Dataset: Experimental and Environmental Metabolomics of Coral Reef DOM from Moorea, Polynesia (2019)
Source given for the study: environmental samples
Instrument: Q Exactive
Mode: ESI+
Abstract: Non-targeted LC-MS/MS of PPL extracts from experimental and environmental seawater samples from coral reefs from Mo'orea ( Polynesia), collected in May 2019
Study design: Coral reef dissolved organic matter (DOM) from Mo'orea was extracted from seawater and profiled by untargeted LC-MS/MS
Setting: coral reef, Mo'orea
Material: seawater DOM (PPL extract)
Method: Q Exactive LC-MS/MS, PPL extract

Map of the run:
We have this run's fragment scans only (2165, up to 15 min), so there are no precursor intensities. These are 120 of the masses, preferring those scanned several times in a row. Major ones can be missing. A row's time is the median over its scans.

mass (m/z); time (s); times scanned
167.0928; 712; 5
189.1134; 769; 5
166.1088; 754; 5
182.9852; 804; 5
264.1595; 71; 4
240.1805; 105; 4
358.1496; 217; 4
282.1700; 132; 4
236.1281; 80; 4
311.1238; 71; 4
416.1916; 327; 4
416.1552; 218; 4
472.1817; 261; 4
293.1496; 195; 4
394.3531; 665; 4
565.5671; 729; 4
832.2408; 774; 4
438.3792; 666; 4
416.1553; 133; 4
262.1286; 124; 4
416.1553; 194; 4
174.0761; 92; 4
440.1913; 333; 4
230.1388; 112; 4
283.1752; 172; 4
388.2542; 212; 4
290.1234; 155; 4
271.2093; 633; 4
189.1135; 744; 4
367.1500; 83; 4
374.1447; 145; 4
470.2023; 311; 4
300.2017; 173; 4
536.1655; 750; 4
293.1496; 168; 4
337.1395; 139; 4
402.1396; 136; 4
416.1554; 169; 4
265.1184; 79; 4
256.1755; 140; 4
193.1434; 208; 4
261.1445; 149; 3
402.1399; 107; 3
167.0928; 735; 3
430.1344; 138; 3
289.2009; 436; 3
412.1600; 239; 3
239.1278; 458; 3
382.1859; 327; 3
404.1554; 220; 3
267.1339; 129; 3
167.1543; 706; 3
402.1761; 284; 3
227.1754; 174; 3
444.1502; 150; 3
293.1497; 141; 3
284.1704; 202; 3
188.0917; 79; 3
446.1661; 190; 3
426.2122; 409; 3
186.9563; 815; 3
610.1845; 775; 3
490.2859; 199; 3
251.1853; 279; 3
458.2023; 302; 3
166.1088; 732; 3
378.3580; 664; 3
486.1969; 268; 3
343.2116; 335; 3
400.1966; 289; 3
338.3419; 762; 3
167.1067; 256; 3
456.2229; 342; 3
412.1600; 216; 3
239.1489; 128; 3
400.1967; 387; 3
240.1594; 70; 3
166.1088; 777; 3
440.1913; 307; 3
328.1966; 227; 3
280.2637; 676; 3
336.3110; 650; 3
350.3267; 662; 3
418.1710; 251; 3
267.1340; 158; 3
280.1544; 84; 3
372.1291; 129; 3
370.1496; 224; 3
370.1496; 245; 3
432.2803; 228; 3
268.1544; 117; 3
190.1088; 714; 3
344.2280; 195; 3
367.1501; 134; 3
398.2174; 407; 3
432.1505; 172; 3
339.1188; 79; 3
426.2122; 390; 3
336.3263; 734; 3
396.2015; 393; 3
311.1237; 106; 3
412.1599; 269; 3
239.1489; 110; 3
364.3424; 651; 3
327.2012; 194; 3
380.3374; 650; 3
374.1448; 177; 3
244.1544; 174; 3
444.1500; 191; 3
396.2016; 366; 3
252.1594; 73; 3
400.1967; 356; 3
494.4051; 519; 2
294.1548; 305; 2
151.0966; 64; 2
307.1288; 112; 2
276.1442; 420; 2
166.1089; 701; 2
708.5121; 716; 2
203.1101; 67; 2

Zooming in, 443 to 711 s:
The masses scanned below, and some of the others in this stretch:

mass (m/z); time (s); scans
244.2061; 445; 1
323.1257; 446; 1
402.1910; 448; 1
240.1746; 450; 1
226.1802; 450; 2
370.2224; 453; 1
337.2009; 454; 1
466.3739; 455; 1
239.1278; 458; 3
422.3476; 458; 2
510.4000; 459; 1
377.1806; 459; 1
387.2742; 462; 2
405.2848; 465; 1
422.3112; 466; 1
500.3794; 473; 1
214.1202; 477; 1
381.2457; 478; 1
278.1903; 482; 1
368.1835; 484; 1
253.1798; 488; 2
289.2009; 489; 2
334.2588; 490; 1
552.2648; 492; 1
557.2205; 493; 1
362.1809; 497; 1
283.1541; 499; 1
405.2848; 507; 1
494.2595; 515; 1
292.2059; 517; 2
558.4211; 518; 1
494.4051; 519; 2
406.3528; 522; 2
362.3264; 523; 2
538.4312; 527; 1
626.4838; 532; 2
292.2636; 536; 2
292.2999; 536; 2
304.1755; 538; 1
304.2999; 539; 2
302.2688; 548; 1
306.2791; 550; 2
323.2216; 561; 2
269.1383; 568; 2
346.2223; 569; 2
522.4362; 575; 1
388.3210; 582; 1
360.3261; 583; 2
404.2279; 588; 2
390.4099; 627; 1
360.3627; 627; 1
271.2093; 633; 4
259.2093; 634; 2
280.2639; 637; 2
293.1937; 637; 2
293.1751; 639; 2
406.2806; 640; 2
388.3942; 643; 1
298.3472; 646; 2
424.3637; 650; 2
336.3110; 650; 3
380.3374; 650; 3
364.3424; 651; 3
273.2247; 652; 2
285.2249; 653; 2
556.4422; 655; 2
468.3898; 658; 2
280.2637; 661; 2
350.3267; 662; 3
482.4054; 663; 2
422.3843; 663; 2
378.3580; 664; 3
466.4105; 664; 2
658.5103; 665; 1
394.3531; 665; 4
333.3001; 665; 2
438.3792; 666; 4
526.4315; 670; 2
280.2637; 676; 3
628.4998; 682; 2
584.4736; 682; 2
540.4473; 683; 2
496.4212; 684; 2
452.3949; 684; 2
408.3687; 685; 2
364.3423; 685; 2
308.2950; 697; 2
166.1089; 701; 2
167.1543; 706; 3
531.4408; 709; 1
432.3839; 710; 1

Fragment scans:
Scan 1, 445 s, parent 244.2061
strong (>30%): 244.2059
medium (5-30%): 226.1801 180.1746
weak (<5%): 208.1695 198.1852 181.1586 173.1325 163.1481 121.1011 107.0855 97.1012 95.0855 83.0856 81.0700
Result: The ion is C17H26N+. A better scan would help confirm this.

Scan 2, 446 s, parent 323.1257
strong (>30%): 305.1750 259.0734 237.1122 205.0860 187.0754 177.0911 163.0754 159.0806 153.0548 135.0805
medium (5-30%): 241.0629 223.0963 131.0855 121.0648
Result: The ion is C18H20NaO4+. Another ion of the same compound would help confirm this.
Fragment ions:
121.0648: C8H9O+
131.0855: C10H11+
135.0805: C9H11O+
153.0548: C8H9O3+
159.0806: C11H11O+
163.0754: C10H11O2+
177.0911: C11H13O2+
187.0754: C12H11O2+
205.0860: C12H13O3+
223.0963: C12H15O4+
237.1122: C13H17O4+

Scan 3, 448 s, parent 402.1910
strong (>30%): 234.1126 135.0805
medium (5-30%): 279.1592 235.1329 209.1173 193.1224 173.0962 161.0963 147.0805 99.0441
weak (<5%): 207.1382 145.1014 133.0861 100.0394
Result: Likely formula C22H27NO6 ([M+H]+, ion C22H28NO6+). Likely class: Benzene and substituted derivatives.
Fragment ions:
99.0441: C5H7O2+
100.0394: C4H6NO2+
135.0805: C9H11O+
145.1014: C11H13+
147.0805: C10H11O+
161.0963: C11H13O+
173.0962: C12H13O+
193.1224: C12H17O2+
207.1382: C13H19O2+
209.1173: C12H17O3+
234.1126: C13H16NO3+
235.1329: C14H19O3+
279.1592: C16H23O4+
Ranked candidates for C22H27NO6 [M+H]+:
CC(C)(c1ccc(OCC(O)CO)cc1)c1ccc(OCC2CNC(=O)O2)cc1 (in silico): 0.22
other: 0.78

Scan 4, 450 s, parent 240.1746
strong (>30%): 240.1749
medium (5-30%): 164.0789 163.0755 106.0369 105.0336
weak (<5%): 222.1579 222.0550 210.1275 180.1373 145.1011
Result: Best ion formula, uncertain: C17H22N+. Another ion of the same compound would help confirm this.

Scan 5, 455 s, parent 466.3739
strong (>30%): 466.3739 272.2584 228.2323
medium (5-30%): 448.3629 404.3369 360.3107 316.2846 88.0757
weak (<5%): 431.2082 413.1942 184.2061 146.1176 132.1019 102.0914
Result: Best ion formula, uncertain: C24H52NO7+.
Fragment ions:
88.0757: C4H10NO+
102.0914: C5H12NO+
132.1019: C6H14NO2+
146.1176: C7H16NO2+
184.2061: C12H26N+
228.2323: C14H30NO+
272.2584: C16H34NO2+
316.2846: C18H38NO3+
360.3107: C20H42NO4+
404.3369: C22H46NO5+
448.3629: C24H50NO6+
466.3739: precursor

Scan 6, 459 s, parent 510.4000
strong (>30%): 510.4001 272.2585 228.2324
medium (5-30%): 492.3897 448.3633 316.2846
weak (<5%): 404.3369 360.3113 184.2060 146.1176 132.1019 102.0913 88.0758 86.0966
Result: Likely formula C26H55NO8 ([M+H]+, ion C26H56NO8+). A better scan would help confirm this.
Fragment ions:
86.0966: C5H12N+
88.0758: C4H10NO+
102.0913: C5H12NO+
132.1019: C6H14NO2+
146.1176: C7H16NO2+
184.2060: C12H26N+
228.2324: C14H30NO+
272.2585: C16H34NO2+
316.2846: C18H38NO3+
360.3113: C20H42NO4+
404.3369: C22H46NO5+
448.3633: C24H50NO6+
492.3897: C26H54NO7+
510.4001: precursor
Ranked candidates for C26H55NO8 [M+H]+:
CCCCCCCCCCN(CCOCCOCCOCCO)CCOCCOCCOCCO: 0.36
other: 0.64

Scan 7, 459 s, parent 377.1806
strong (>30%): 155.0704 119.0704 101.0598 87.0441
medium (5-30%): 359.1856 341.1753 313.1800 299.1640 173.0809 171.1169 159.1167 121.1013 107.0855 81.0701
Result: Best ion formula, uncertain: C17H29O9+.
Fragment ions:
81.0701: C6H9+
87.0441: C4H7O2+
101.0598: C5H9O2+
107.0855: C8H11+
119.0704: C5H11O3+
121.1013: C9H13+
155.0704: C8H11O3+
159.1167: C12H15+
171.1169: C13H15+
173.0809: C8H13O4+

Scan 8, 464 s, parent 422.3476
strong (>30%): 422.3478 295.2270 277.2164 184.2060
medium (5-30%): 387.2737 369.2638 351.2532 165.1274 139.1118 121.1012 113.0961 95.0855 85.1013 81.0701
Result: [M+H]+ of C22H47NO6; a weak lead is CCCCCCCCCCNCCOCCOCCOCCOCCOCCO or something close to it.
Fragment ions:
81.0701: C6H9+
85.1013: C6H13+
95.0855: C7H11+
113.0961: C7H13O+
121.1012: C9H13+
139.1118: C9H15O+
165.1274: C11H17O+
184.2060: C12H26N+
422.3478: precursor
Ranked candidates for C22H47NO6 [M+H]+:
CCCCCCCCCCNCCOCCOCCOCCOCCOCCO: 0.34
other: 0.66

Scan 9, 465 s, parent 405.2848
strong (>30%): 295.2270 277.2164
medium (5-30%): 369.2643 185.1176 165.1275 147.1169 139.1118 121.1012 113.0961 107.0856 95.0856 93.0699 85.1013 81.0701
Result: A weak lead: MG 18:1;O3, C21H40O7, [M+H]+.
Fragment ions:
81.0701: C6H9+
85.1013: C6H13+
93.0699: C7H9+
95.0856: C7H11+
107.0856: C8H11+
113.0961: C7H13O+
121.1012: C9H13+
139.1118: C9H15O+
147.1169: C11H15+
165.1275: C11H17O+
185.1176: C10H17O3+
277.2164: C18H29O2+
295.2270: C18H31O3+
369.2643: C21H37O5+

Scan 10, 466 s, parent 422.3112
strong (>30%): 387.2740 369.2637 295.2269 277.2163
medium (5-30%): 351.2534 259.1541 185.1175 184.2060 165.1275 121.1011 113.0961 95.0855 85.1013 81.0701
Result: Elutes with scan 9, and together they fit one molecule, C21H40O7, as [M+H]+ there and [M+NH4]+ here. So this ion is probably C21H44NO7+.
Fragment ions:
81.0701: C6H9+
85.1013: C6H13+
95.0855: C7H11+
113.0961: C7H13O+
121.1011: C9H13+
165.1275: C11H17O+
184.2060: C12H26N+
185.1175: C10H17O3+
277.2163: C18H29O2+
295.2269: C18H31O3+
351.2534: C21H35O4+
369.2637: C21H37O5+
387.2740: C21H39O6+

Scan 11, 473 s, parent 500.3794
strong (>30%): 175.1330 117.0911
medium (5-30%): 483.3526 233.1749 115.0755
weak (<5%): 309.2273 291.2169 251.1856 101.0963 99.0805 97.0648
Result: [M+NH4]+ of C24H50O9, probably PPG (8), CC(O)COC(C)COC(C)COC(C)COC(C)COC(C)COC(C)COC(C)CO.
Fragment ions:
99.0805: C6H11O+
115.0755: C6H11O2+
117.0911: C6H13O2+
175.1330: C9H19O3+
233.1749: C12H25O4+
251.1856: C12H27O5+
483.3526: C24H51O9+
Ranked candidates for C24H50O9 [M+NH4]+:
PPG (8), CC(O)COC(C)COC(C)COC(C)COC(C)COC(C)COC(C)COC(C)CO: 0.77
OCCCOCCCOCCCOCCCOCCCOCCCOCCCOCCCO: 0.05
CC(O)COC(C)COC(C)COC(C)COCC(C)OCC(C)OCC(C)OCC(C)O: 0.04
other: 0.14

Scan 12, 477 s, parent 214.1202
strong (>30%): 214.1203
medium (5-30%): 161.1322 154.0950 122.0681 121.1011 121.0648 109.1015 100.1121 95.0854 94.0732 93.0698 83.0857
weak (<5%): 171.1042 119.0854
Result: Best ion formula, uncertain: C12H17NNaO+. A better scan would help confirm this.
Fragment ions:
83.0857: C6H11+
93.0698: C7H9+
95.0854: C7H11+
100.1121: C6H14N+
109.1015: C8H13+
119.0854: C9H11+
121.0648: C8H9O+
121.1011: C9H13+
161.1322: C12H17+
214.1203: precursor

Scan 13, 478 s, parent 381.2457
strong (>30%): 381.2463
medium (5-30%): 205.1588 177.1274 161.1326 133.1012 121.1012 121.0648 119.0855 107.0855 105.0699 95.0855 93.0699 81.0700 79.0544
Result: Ranked ion formulas (unconfirmed): C22H37O3S+ 0.52. Under C22H37O3S+: assigned product ions: 205.1588 C14H21O+, 177.1274 C12H17O+, 161.1326 C12H17+, 133.1012 C10H13+, 121.1012 C9H13+, 121.0648 C8H9O+, 119.0855 C9H11+, 107.0855 C8H11+, 105.0699 C8H9+, 95.0855 C7H11+, 93.0699 C7H9+, 81.0700 C6H9+, 79.0544 C6H7+. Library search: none.

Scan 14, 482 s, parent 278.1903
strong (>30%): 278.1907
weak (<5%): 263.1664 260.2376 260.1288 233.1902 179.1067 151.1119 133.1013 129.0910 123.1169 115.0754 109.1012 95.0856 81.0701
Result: Small ions: 133.1013 C10H13+, 129.0910 C7H13O2+, 115.0754 C6H11O2+, 95.0856 C7H11+, 81.0701 C6H9+. No formula scored well. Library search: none.

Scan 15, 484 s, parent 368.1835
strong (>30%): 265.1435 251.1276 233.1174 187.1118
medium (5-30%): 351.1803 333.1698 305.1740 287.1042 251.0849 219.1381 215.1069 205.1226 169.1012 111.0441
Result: Reads as calcium adduct ion (CaC14H31N3O4Na+).

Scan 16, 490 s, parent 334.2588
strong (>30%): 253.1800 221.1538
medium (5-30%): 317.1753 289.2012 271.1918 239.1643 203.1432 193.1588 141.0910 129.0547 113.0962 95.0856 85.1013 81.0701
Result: Likely formula C17H32O5 ([M+NH4]+, ion C17H36NO5+).
Fragment ions:
81.0701: C6H9+
85.1013: C6H13+
95.0856: C7H11+
113.0962: C7H13O+
129.0547: C6H9O3+
141.0910: C8H13O2+
203.1432: C14H19O+
221.1538: C14H21O2+
239.1643: C14H23O3+
253.1800: C15H25O3+
289.2012: C15H29O5+

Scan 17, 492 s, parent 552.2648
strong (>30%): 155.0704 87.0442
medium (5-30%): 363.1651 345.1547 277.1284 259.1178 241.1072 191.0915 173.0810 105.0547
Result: [M+NH4]+ of C24H38O13, probably CC(O)CC(=O)OC(C)CC(=O)OC(C)CC(=O)OC(C)CC(=O)OC(C)CC(=O)OC(C)CC(=O)O. Likely class: Carboxylic acids and derivatives.
Fragment ions:
87.0442: C4H7O2+
105.0547: C4H9O3+
155.0704: C8H11O3+
173.0810: C8H13O4+
191.0915: C8H15O5+
241.1072: C12H17O5+
259.1178: C12H19O6+
277.1284: C12H21O7+
345.1547: C16H25O8+
363.1651: C16H27O9+
Ranked candidates for C24H38O13 [M+NH4]+:
CC(O)CC(=O)OC(C)CC(=O)OC(C)CC(=O)OC(C)CC(=O)OC(C)CC(=O)OC(C)CC(=O)O: 0.76
other: 0.24

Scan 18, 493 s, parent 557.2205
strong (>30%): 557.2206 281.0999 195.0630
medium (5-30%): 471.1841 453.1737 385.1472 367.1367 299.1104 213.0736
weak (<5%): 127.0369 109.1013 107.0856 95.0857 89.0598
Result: Comes out with scan 17, and together they fit one molecule, C24H38O13, as [M+NH4]+ there and [M+Na]+ here. [M+Na]+ of C24H38O13, probably CC(O)CC(=O)OC(C)CC(=O)OC(C)CC(=O)OC(C)CC(=O)OC(C)CC(=O)OC(C)CC(=O)O. Likely class: Carboxylic acids and derivatives.
Fragment ions:
195.0630: C8H12NaO4+
213.0736: C8H14NaO5+
281.0999: C12H18NaO6+
299.1104: C12H20NaO7+
367.1367: C16H24NaO8+
385.1472: C16H26NaO9+
453.1737: C20H30NaO10+
471.1841: C20H32NaO11+
557.2206: precursor
Ranked candidates for C24H38O13 [M+Na]+:
CC(O)CC(=O)OC(C)CC(=O)OC(C)CC(=O)OC(C)CC(=O)OC(C)CC(=O)OC(C)CC(=O)O: 0.79
other: 0.21

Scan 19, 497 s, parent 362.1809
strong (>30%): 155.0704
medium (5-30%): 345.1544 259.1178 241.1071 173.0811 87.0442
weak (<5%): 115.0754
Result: [M+NH4]+ of C16H24O8; best candidate, uncertain: CC1CC(=O)OC(C)CC(=O)OC(C)CC(=O)OC(C)CC(=O)O1.
Fragment ions:
87.0442: C4H7O2+
155.0704: C8H11O3+
173.0811: C8H13O4+
241.1071: C12H17O5+
259.1178: C12H19O6+
345.1544: C16H25O8+
Ranked candidates for C16H24O8 [M+NH4]+:
CC1CC(=O)OC(C)CC(=O)OC(C)CC(=O)OC(C)CC(=O)O1: 0.60
other: 0.40

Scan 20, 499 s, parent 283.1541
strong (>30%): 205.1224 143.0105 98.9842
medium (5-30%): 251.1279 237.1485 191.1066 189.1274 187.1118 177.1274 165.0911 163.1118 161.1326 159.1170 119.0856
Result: Likely formula C15H22O5 ([M+H]+, ion C15H23O5+).
Fragment ions:
119.0856: C9H11+
159.1170: C12H15+
161.1326: C12H17+
163.1118: C11H15O+
165.0911: C10H13O2+
177.1274: C12H17O+
187.1118: C13H15O+
189.1274: C13H17O+
191.1066: C12H15O2+
205.1224: C13H17O2+
237.1485: C14H21O3+
251.1279: C14H19O4+
Ranked candidates for C15H22O5 [M+H]+:
artemisinin, CC1CCC2C(C)C(=O)OC3OC4(C)CCC1C32OO4: 0.17
other: 0.83

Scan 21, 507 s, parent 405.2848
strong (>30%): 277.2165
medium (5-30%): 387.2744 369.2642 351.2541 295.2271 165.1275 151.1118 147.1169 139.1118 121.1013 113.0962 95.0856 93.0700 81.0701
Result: A weak lead: MG 18:1;O3, C21H40O7, [M+H]+.
Fragment ions:
81.0701: C6H9+
93.0700: C7H9+
95.0856: C7H11+
113.0962: C7H13O+
121.1013: C9H13+
139.1118: C9H15O+
147.1169: C11H15+
151.1118: C10H15O+
165.1275: C11H17O+
277.2165: C18H29O2+
295.2271: C18H31O3+
351.2541: C21H35O4+
369.2642: C21H37O5+
387.2744: C21H39O6+

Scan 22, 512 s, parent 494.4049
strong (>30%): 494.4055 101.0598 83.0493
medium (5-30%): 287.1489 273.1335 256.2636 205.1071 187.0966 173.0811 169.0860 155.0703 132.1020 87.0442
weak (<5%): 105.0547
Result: The ion is C26H56NO7+.
Fragment ions:
83.0493: C5H7O+
87.0442: C4H7O2+
101.0598: C5H9O2+
105.0547: C4H9O3+
132.1020: C6H14NO2+
155.0703: C8H11O3+
169.0860: C9H13O3+
173.0811: C8H13O4+
187.0966: C9H15O4+
205.1071: C9H17O5+
256.2636: C16H34NO+
494.4055: precursor

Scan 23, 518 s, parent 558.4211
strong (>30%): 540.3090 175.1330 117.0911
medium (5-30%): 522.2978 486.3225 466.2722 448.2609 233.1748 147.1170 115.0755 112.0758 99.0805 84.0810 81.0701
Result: The ion is C27H60NO10+. Likely class: Organooxygen compounds.
Fragment ions:
81.0701: C6H9+
99.0805: C6H11O+
115.0755: C6H11O2+
117.0911: C6H13O2+
147.1170: C11H15+
175.1330: C9H19O3+
233.1748: C12H25O4+

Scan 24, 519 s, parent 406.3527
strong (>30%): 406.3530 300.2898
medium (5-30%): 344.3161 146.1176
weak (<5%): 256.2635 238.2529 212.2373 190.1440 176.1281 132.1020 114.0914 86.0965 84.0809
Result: The ion is C22H48NO5+. Likely class: Organonitrogen compounds.
Fragment ions:
132.1020: C6H14NO2+
146.1176: C7H16NO2+
300.2898: C18H38NO2+
344.3161: C20H42NO3+
406.3530: precursor

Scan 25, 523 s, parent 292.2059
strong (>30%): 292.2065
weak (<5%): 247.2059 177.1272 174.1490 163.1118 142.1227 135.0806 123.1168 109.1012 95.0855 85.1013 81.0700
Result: Small ions: 174.1490 C9H20NO2+, 142.1227 C8H16NO+, 109.1012 C8H13+, 95.0855 C7H11+, 85.1013 C6H13+, 81.0700 C6H9+. No formula scored well. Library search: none.

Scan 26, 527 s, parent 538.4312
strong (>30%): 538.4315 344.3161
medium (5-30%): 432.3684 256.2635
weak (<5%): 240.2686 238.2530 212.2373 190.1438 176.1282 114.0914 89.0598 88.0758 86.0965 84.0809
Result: Likely formula C28H59NO8 ([M+H]+, ion C28H60NO8+).
Fragment ions:
84.0809: C5H10N+
86.0965: C5H12N+
114.0914: C6H12NO+
176.1282: C8H18NO3+
190.1438: C9H20NO3+
212.2373: C14H30N+
238.2530: C16H32N+
240.2686: C16H34N+
256.2635: C16H34NO+
344.3161: C20H42NO3+
432.3684: C24H50NO5+
538.4315: precursor
Ranked candidates for C28H59NO8 [M+H]+:
CCCCCCCCCCCCN(CCOCCOCCOCCO)CCOCCOCCOCCO: 0.17
CCCCCCCCCCCCN(CCOCCOCCO)CCOCCOCCOCCOCCO (in silico): 0.15
other: 0.68

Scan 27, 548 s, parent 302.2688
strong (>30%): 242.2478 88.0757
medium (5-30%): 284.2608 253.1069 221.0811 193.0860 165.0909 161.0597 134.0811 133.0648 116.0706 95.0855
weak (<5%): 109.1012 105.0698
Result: The ion is C17H36NO3+. Likely class: Carboxylic acids and derivatives.
Fragment ions:
88.0757: C4H10NO+
95.0855: C7H11+
105.0698: C8H9+
109.1012: C8H13+
116.0706: C5H10NO2+
134.0811: C5H12NO3+
242.2478: C15H32NO+

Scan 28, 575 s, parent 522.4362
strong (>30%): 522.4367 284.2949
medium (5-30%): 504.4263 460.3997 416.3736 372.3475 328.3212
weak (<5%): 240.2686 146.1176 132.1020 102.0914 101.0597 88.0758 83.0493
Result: Best ion formula, uncertain: C28H60NO7+.
Fragment ions:
83.0493: C5H7O+
88.0758: C4H10NO+
101.0597: C5H9O2+
102.0914: C5H12NO+
132.1020: C6H14NO2+
146.1176: C7H16NO2+
240.2686: C16H34N+
284.2949: C18H38NO+
328.3212: C20H42NO2+
372.3475: C22H46NO3+
416.3736: C24H50NO4+
460.3997: C26H54NO5+
504.4263: C28H58NO6+
522.4367: precursor
Ranked candidates for C28H59NO7 [M+H]+:
CCCCCCCCCCCCCCN(CCOCCOCCO)CCOCCOCCOCCO (in silico): 0.09
CCCCCCCCCCCCCCN(CCOCCO)CCOCCOCCOCCOCCO (in silico): 0.04
other: 0.87

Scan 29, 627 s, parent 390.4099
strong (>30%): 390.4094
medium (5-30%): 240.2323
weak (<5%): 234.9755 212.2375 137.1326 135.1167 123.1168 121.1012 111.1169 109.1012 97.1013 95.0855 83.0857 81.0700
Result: Small ions: 123.1168 C9H15+, 109.1012 C8H13+, 97.1013 C7H13+, 95.0855 C7H11+, 83.0857 C6H11+, 81.0700 C6H9+. No formula scored well. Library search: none.

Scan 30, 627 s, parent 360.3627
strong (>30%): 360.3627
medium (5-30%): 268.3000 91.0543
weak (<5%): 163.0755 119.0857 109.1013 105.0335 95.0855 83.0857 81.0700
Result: The ion is C25H46N+. Likely class: Benzene and substituted derivatives.
Fragment ions:
91.0543: C7H7+
268.3000: C18H38N+
360.3627: precursor

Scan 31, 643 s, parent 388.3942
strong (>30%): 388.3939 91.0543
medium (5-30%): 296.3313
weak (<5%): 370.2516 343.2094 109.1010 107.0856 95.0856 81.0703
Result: The ion is C27H50N+.
Fragment ions:
91.0543: C7H7+
296.3313: C20H42N+
388.3939: precursor

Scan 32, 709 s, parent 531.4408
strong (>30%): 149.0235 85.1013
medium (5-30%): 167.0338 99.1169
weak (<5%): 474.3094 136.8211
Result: The ion is C34H59O4+. Likely class: Benzene and substituted derivatives.
Fragment ions:
85.1013: C6H13+
99.1169: C7H15+
149.0235: C8H5O3+
167.0338: C8H7O4+

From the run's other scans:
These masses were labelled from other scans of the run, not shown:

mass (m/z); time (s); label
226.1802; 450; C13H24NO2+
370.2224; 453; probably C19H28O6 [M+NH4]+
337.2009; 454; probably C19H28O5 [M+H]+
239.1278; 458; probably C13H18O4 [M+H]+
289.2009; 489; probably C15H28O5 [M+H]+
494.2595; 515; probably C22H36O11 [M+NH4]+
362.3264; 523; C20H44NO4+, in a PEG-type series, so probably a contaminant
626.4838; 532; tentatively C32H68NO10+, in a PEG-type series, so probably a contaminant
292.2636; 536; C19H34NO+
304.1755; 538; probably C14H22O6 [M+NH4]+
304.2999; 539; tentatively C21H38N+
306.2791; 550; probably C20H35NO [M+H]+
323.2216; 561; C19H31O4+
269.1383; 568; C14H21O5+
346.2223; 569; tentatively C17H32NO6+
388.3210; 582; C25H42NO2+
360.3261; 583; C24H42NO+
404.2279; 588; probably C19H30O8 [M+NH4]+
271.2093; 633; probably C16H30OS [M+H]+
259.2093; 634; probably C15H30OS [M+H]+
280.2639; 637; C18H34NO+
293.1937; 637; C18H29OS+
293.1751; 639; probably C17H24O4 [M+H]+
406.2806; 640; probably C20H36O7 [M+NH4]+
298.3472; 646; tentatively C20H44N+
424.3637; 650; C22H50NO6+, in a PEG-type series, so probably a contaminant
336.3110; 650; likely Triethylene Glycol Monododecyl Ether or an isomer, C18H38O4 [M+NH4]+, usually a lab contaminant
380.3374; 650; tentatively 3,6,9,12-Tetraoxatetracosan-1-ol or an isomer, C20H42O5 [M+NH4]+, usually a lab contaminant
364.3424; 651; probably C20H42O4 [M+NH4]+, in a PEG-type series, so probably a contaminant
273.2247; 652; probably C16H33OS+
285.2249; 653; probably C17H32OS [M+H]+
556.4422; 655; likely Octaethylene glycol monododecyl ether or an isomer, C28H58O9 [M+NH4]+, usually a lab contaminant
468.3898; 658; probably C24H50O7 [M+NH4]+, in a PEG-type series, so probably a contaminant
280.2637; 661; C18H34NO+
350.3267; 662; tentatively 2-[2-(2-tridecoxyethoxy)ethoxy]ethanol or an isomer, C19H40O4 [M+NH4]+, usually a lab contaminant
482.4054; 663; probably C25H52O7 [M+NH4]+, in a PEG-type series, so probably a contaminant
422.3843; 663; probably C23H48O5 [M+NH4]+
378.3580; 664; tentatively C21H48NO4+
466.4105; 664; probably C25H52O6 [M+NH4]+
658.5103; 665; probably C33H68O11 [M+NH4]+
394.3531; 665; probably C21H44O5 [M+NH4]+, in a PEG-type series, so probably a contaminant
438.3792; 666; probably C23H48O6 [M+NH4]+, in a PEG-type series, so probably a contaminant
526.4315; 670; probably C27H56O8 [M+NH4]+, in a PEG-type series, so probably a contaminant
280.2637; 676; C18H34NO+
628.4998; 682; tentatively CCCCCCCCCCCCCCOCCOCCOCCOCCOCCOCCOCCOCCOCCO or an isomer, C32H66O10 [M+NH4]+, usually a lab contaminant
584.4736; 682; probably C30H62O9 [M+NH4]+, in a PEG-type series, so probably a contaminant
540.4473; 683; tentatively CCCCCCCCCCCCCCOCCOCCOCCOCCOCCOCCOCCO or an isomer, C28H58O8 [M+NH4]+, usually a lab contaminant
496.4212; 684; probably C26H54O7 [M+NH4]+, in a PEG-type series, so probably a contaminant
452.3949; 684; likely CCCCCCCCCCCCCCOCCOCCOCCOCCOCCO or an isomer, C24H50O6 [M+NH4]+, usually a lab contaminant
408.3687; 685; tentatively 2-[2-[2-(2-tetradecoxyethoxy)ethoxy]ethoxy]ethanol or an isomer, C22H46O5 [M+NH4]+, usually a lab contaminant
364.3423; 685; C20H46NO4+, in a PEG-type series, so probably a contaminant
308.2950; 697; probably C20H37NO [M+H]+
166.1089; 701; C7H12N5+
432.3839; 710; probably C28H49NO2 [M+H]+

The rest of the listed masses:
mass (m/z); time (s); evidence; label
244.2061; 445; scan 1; probably C17H26N+
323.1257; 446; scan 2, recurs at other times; probably C18H20NaO4+ (perhaps background, or a peak's tail)
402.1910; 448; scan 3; probably C22H27NO6 [M+H]+
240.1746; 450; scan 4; tentatively C17H22N+
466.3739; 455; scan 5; tentatively C24H52NO7+
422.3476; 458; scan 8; tentatively CCCCCCCCCCNCCOCCOCCOCCOCCOCCO or an isomer, C22H47NO6 [M+H]+, usually a lab contaminant
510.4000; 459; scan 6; probably C26H55NO8 [M+H]+
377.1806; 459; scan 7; tentatively C17H29O9+
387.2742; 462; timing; probably [M+H-H2O]+ of the molecule that gives 405.2848 (tentatively MG 18:1;O3)
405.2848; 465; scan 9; tentatively MG 18:1;O3, C21H40O7 [M+H]+
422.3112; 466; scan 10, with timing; probably [M+NH4]+ of the molecule that gives 405.2848 (tentatively MG 18:1;O3)
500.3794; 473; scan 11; likely PPG (8), C24H50O9 [M+NH4]+, usually a lab contaminant
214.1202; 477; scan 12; tentatively C12H17NNaO+
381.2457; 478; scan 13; not assigned
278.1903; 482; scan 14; not assigned
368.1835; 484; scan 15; probably a calcium adduct ion
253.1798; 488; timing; probably [M+H-2H2O]+ of the molecule that gives 289.2009 (C15H28O5)
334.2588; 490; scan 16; probably C17H32O5 [M+NH4]+
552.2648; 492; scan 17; likely CC(O)CC(=O)OC(C)CC(=O)OC(C)CC(=O)OC(C)CC(=O)OC(C)CC(=O)OC(C)CC(=O)O, C24H38O13 [M+NH4]+, usually a lab contaminant
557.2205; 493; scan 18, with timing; probably [M+Na]+ of the molecule that gives 552.2648 (C24H38O13), usually a lab contaminant
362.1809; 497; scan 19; tentatively CC1CC(=O)OC(C)CC(=O)OC(C)CC(=O)OC(C)CC(=O)O1, C16H24O8 [M+NH4]+
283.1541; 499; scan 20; probably C15H22O5 [M+H]+
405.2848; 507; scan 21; tentatively MG 18:1;O3, C21H40O7 [M+H]+
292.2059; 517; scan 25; not assigned
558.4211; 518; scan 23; C27H60NO10+
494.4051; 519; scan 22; C26H56NO7+, in a PEG-type series, so probably a contaminant
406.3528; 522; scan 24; C22H48NO5+, in a PEG-type series, so probably a contaminant
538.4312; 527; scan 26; probably C28H59NO8 [M+H]+, in a PEG-type series, so probably a contaminant
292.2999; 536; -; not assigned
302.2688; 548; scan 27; C17H36NO3+
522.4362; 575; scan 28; tentatively C28H60NO7+
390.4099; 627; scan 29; not assigned
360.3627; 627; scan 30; C25H46N+
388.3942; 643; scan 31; C27H50N+
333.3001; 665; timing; probably [M+H]+ of the molecule that gives 350.3267 (tentatively 2-[2-(2-tridecoxyethoxy)ethoxy]ethanol or an isomer), usually a lab contaminant
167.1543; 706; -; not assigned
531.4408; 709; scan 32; C34H59O4+

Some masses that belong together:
- At 465 s, 3 masses probably come from one molecule, tentatively MG 18:1;O3 (C21H40O7): 405.2848 [M+H]+, 422.3112 [M+NH4]+ and 387.2742 [M+H-H2O]+.
- At 489 s, 2 masses probably come from one molecule, C15H28O5: 289.2009 [M+H]+ and 253.1798 [M+H-2H2O]+.
- At 492 s, 2 masses probably come from one molecule, likely CC(O)CC(=O)OC(C)CC(=O)OC(C)CC(=O)OC(C)CC(=O)OC(C)CC(=O)OC(C)CC(=O)O (C24H38O13), usually a lab contaminant: 552.2648 [M+NH4]+ and 557.2205 [M+Na]+.
- At 662 s, 2 masses probably come from one molecule, tentatively 2-[2-(2-tridecoxyethoxy)ethoxy]ethanol or an isomer (C19H40O4), usually a lab contaminant: 350.3267 [M+NH4]+ and 333.3001 [M+H]+.